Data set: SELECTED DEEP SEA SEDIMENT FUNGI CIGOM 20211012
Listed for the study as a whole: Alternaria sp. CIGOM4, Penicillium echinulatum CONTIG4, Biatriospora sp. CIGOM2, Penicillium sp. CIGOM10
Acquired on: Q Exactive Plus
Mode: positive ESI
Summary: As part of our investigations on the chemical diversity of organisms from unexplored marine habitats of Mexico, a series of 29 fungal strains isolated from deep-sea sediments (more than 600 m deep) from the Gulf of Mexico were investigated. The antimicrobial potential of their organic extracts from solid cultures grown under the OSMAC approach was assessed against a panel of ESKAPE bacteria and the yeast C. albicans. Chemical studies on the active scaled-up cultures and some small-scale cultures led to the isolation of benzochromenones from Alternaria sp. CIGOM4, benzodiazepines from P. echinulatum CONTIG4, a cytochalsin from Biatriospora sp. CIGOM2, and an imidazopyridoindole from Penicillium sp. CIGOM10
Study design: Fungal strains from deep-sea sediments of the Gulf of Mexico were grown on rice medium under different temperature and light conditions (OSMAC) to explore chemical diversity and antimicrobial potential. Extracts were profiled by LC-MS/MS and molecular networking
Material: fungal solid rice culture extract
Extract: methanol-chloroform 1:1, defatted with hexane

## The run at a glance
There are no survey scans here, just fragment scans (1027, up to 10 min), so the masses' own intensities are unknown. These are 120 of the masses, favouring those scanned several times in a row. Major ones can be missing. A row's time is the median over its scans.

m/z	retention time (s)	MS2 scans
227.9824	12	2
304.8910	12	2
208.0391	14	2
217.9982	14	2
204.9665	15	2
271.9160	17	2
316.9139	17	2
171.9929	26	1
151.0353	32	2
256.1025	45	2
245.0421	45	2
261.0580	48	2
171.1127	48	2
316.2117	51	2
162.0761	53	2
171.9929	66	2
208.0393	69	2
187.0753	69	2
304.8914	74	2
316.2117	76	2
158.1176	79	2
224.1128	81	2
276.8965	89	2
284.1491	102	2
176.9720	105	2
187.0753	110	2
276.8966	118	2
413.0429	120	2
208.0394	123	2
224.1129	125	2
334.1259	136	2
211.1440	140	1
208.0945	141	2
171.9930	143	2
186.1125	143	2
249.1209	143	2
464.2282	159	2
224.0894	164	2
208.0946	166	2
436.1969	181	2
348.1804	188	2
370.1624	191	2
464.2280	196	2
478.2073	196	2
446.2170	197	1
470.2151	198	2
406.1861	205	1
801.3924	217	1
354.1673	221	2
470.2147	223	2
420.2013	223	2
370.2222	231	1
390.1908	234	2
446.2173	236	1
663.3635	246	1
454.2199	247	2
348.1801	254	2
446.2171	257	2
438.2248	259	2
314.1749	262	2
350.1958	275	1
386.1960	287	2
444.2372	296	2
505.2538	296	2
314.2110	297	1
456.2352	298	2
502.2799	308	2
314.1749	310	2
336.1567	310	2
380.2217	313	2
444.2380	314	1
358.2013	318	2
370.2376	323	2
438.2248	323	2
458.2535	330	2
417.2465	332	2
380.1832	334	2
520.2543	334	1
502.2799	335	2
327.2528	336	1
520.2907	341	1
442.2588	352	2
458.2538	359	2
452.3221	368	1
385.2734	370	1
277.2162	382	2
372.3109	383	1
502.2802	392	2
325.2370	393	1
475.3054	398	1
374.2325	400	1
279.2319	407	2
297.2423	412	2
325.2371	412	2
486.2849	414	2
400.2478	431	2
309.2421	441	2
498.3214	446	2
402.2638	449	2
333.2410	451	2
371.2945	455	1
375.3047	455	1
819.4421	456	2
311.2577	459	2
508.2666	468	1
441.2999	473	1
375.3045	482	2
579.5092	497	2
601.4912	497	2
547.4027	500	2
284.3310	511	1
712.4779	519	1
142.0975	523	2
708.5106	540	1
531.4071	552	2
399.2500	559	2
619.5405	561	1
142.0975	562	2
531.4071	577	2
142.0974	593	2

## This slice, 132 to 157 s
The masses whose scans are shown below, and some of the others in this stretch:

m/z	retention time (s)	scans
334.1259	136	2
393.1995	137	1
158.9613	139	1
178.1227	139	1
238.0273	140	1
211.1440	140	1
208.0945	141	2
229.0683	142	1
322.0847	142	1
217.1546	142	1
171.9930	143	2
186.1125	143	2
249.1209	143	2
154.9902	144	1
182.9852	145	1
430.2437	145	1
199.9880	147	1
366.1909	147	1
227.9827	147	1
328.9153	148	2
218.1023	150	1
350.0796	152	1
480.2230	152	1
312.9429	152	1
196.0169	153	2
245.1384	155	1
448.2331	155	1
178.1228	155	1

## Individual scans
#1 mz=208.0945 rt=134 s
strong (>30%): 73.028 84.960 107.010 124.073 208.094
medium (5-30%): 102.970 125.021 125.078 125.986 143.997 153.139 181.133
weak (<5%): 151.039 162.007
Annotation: Likely formula C9H15NO3 ([M+Na]+, ion C9H15NNaO3+).
Annotated peaks:
73.028 C3H5O2+
107.010 C4H4NaO2+
124.073 C5H11NNaO+ loss of C4H4O2
125.021 C4H6NaO3+ loss of C5H9N
208.094 C9H15NNaO3+ precursor

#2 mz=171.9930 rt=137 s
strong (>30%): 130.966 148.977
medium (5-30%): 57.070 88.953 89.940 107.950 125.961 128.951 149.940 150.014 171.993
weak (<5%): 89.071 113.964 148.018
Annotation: Likely inorganic or metal-containing ion.

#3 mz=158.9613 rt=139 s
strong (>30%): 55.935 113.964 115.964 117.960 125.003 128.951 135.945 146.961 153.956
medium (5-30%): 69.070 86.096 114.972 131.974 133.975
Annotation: Likely salt cluster ion.

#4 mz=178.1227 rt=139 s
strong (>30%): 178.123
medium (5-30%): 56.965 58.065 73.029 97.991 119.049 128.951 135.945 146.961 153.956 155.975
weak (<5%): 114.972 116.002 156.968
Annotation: The ion is C11H16NO+.

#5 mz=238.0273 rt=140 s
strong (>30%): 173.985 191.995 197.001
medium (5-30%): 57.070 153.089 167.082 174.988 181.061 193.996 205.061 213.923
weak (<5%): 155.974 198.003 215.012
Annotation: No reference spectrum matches. No confident formula.

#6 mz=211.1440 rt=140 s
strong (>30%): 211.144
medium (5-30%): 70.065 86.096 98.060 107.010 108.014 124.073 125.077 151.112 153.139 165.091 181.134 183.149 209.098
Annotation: Best ion formula, uncertain: C11H19N2O2+. Likely class: Carboxylic acids and derivatives.
Annotated peaks:
70.065 C4H8N+
86.096 C5H12N+
98.060 C5H8NO+
151.112 C10H15O+ loss of CH4N2O
153.139 C9H17N2+ loss of C2H2O2
165.091 C10H13O2+ loss of CH6N2
181.134 C10H17N2O+ loss of CH2O
183.149 C10H19N2O+ loss of CO
211.144 C11H19N2O2+ precursor

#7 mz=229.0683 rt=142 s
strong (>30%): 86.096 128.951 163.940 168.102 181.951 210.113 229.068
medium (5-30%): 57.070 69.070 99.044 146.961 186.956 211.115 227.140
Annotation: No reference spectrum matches. No confident formula. By mass alone: 99.044 C5H7O2+, 69.070 C5H9+, 57.070 C4H9+.

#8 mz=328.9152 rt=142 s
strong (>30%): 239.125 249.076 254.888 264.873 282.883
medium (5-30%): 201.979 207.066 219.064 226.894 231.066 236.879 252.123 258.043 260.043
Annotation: Likely inorganic or metal-containing ion. A better scan would help confirm this.

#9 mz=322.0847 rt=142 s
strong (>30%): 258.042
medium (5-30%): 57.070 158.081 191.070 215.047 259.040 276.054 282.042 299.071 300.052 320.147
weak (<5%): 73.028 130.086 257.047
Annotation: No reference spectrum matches. No confident formula. By mass alone: 158.081 C7H12NO3+, 57.070 C4H9+.

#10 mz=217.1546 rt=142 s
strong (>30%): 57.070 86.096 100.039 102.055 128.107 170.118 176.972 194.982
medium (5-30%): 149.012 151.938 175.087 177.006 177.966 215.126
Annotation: Best ion formula, uncertain: C10H21N2O3+. Likely class: Carboxylic acids and derivatives.
Annotated peaks:
57.070 C4H9+
86.096 C5H12N+
100.039 C4H6NO2+
102.055 C4H8NO2+
128.107 C7H14NO+ loss of C3H7NO2
170.118 C9H16NO2+ loss of CH5NO

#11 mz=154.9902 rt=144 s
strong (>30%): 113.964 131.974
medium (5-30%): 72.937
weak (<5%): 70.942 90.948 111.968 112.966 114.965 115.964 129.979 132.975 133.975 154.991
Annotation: Likely inorganic or metal-containing ion.

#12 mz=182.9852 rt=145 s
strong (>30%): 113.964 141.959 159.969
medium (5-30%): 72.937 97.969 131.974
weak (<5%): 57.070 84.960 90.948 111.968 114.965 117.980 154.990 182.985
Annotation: Likely inorganic or metal-containing ion.

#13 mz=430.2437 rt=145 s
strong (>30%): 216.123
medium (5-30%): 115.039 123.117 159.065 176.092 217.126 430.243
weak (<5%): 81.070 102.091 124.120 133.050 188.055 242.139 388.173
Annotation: Likely COC(=O)CCC(=O)OCCN1C(C)(C)CC(OC(=O)CCC(=O)OC)CC1(C)C (C21H35NO8, [M+H]+). Likely class: Carboxylic acids and derivatives.
Annotated peaks:
81.070 C6H9+
115.039 C5H7O3+ (piece *C(=O)CCC(=O)OC)
123.117 C9H15+
159.065 C7H11O4+ (piece *CCOC(=O)CCC(=O)OC)
176.092 C7H14NO4+
216.123 C10H18NO4+
242.139 C12H20NO4+
430.243 C21H36NO8+ precursor
Chance of each structure for C21H35NO8 [M+H]+:
COC(=O)CCC(=O)OCCN1C(C)(C)CC(OC(=O)CCC(=O)OC)CC1(C)C 0.78
other 0.22

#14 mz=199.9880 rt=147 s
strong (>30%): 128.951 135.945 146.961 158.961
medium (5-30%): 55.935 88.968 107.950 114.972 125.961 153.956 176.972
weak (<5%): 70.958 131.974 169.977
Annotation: Likely inorganic or metal-containing ion.

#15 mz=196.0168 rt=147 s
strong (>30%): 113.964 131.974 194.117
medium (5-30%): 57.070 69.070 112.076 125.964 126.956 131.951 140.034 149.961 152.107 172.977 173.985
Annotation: Likely inorganic or metal-containing ion.

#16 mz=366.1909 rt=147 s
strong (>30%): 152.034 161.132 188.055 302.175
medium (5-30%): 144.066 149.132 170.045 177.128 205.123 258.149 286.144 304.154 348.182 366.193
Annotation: Likely formula C19H27NO6 ([M+H]+, ion C19H28NO6+).
Annotated peaks:
144.066 C6H10NO3+
149.132 C11H17+
152.034 C7H6NO3+
170.045 C7H8NO4+
177.128 C12H17O+
188.055 C7H10NO5+
205.123 C13H17O2+
258.149 C16H20NO2+
286.144 C17H20NO3+
302.175 C18H24NO3+ loss of CH2O2 + H2O
304.154 C17H22NO4+ loss of C2H6O2
348.182 C19H26NO5+ loss of H2O
366.193 C19H28NO6+ precursor

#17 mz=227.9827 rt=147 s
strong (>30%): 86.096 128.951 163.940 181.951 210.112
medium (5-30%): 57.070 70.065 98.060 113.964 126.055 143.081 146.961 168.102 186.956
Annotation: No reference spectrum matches. No confident formula.

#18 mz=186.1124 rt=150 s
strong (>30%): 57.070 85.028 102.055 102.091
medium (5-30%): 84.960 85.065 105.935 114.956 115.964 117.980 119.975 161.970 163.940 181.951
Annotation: This mass peaks at the same time as that of scan 1, and together they fit one molecule, C9H15NO3, as [M+Na]+ there and [M+H]+ here. So this ion is probably C9H16NO3+.
Annotated peaks:
57.070 C4H9+
85.028 C4H5O2+
85.065 C5H9O+
102.055 C4H8NO2+ loss of C5H8O
102.091 C5H12NO+ loss of C4H4O2
Chance of each structure for C9H15NO3 [M+H]+:
2-methyl-N-(3-oxobutanoyl)butanamide, CCC(C)C(=O)NC(=O)CC(C)=O 0.04
N-(3-oxobutanoyl)pentanamide, CCCCC(=O)NC(=O)CC(C)=O 0.03
CC(=O)CC(=O)NC(=O)CC(C)C (in silico) 0.03
other 0.90

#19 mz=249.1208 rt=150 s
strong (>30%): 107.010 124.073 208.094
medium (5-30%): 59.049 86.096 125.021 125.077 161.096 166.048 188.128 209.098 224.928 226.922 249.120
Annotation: The ion is C11H18N2NaO3+. This ion alone may not settle the call.
Annotated peaks:
59.049 C3H7O+
86.096 C5H12N+
107.010 C4H4NaO2+
124.073 C5H11NNaO+
125.021 C4H6NaO3+
161.096 C11H13O+
166.048 C6H9NNaO3+ loss of C5H9N
208.094 C9H15NNaO3+ loss of C2H3N
249.120 C11H18N2NaO3+ precursor

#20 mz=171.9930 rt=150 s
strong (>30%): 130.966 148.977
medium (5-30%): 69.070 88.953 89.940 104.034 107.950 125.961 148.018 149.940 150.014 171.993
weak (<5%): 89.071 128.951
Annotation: Likely inorganic or metal-containing ion.

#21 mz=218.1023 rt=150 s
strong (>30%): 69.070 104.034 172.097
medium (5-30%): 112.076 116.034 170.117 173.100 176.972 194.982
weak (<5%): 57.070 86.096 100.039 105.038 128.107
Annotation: Likely formula C9H15NO5 ([M+H]+, ion C9H16NO5+). Likely class: Carboxylic acids and derivatives.
Annotated peaks:
69.070 C5H9+
104.034 C3H6NO3+
112.076 C6H10NO+
116.034 C4H6NO3+
172.097 C8H14NO3+ loss of CH2O2
Chance of each structure for C9H15NO5 [M+H]+:
2-[(2-carboxyacetyl)amino]-3-methylpentanoic acid, CCC(C)C(NC(=O)CC(=O)O)C(=O)O (in silico) 0.19
other 0.81

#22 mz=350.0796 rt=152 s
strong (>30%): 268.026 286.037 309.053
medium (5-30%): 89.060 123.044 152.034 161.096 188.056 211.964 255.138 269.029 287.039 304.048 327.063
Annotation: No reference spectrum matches. No confident formula. By mass alone: 123.044 C7H7O2+, 89.060 C4H9O2+.

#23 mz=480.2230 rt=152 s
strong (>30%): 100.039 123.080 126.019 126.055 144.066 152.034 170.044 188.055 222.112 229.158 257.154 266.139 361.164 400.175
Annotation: Best ion formula, uncertain: C24H34NO9+.
Annotated peaks:
100.039 C4H6NO2+
123.080 C8H11O+
126.019 C5H4NO3+
126.055 C6H8NO2+
144.066 C6H10NO3+
152.034 C7H6NO3+
170.044 C7H8NO4+
188.055 C7H10NO5+
222.112 C12H16NO3+
229.158 C16H21O+
257.154 C17H21O2+
266.139 C14H20NO4+
361.164 C20H25O6+
400.175 C22H26NO6+

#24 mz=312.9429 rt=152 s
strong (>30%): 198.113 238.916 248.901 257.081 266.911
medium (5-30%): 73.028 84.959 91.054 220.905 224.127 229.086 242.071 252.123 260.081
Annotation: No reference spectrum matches. No confident formula. By mass alone: 91.054 C7H7+, 73.028 C3H5O2+.

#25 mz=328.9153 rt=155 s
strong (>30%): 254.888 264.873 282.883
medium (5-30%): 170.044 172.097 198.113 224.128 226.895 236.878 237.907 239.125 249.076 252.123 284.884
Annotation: Likely inorganic or metal-containing ion.

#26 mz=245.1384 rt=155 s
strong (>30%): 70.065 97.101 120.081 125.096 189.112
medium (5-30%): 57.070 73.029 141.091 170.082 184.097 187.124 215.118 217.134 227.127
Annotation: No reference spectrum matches. No confident formula. Mass differences fit H2O to 227.127. By mass alone: 170.082 C8H12NO3+, 141.091 C8H13O2+, 125.096 C8H13O+, 120.081 C8H10N+, 97.101 C7H13+, 73.029 C3H5O2+, 70.065 C4H8N+, 57.070 C4H9+.

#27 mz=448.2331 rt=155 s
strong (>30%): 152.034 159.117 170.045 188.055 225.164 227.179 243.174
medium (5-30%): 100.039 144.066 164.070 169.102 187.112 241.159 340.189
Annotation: Best ion formula, uncertain: C24H34NO7+.
Annotated peaks:
100.039 C4H6NO2+
144.066 C6H10NO3+
152.034 C7H6NO3+
164.070 C9H10NO2+
169.102 C13H13+
170.045 C7H8NO4+
187.112 C13H15O+
188.055 C7H10NO5+
225.164 C17H21+
227.179 C17H23+
241.159 C17H21O+
243.174 C17H23O+
340.189 C18H28O6+•

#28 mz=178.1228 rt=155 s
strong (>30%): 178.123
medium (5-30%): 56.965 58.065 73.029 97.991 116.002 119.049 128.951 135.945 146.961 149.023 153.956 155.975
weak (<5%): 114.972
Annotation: Best ion formula, uncertain: C11H16NO+. A better scan would help confirm this.

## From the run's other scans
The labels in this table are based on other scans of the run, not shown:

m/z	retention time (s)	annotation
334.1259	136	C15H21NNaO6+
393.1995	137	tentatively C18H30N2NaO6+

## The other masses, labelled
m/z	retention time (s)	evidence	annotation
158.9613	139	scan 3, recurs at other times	probably a salt cluster ion (perhaps background, or a peak's tail)
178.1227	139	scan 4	probably C11H16NO+
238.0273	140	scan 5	unlabelled
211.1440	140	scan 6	tentatively C11H19N2O2+
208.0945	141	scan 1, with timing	probably [M+Na]+ of the molecule that gives 186.1125 (C9H15NO3)
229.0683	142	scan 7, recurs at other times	unlabelled (perhaps background, or a peak's tail)
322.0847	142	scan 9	unlabelled
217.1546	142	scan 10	tentatively C10H21N2O3+
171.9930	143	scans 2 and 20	probably an inorganic or metal-containing ion
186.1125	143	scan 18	probably C9H15NO3 [M+H]+
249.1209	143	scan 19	probably C11H18N2NaO3+
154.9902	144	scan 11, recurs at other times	probably an inorganic or metal-containing ion (perhaps background, or a peak's tail)
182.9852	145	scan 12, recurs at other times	probably an inorganic or metal-containing ion (perhaps background, or a peak's tail)
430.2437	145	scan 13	likely COC(=O)CCC(=O)OCCN1C(C)(C)CC(OC(=O)CCC(=O)OC)CC1(C)C, C21H35NO8 [M+H]+, usually a lab contaminant
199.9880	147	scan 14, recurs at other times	probably an inorganic or metal-containing ion (perhaps background, or a peak's tail)
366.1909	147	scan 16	probably C19H27NO6 [M+H]+
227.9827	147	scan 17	unlabelled
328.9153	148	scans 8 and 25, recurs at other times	probably an inorganic or metal-containing ion (perhaps background, or a peak's tail)
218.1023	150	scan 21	probably C9H15NO5 [M+H]+
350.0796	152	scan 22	unlabelled
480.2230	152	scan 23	tentatively C24H34NO9+
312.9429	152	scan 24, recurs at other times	unlabelled (perhaps background, or a peak's tail)
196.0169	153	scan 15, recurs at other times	probably an inorganic or metal-containing ion (perhaps background, or a peak's tail)
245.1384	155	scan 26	unlabelled
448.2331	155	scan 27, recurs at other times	tentatively C24H34NO7+ (perhaps background, or a peak's tail)
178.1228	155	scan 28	tentatively C11H16NO+

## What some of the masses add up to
- At 143 s, 2 masses probably come from one molecule, C9H15NO3: 186.1125 [M+H]+ and 208.0945 [M+Na]+.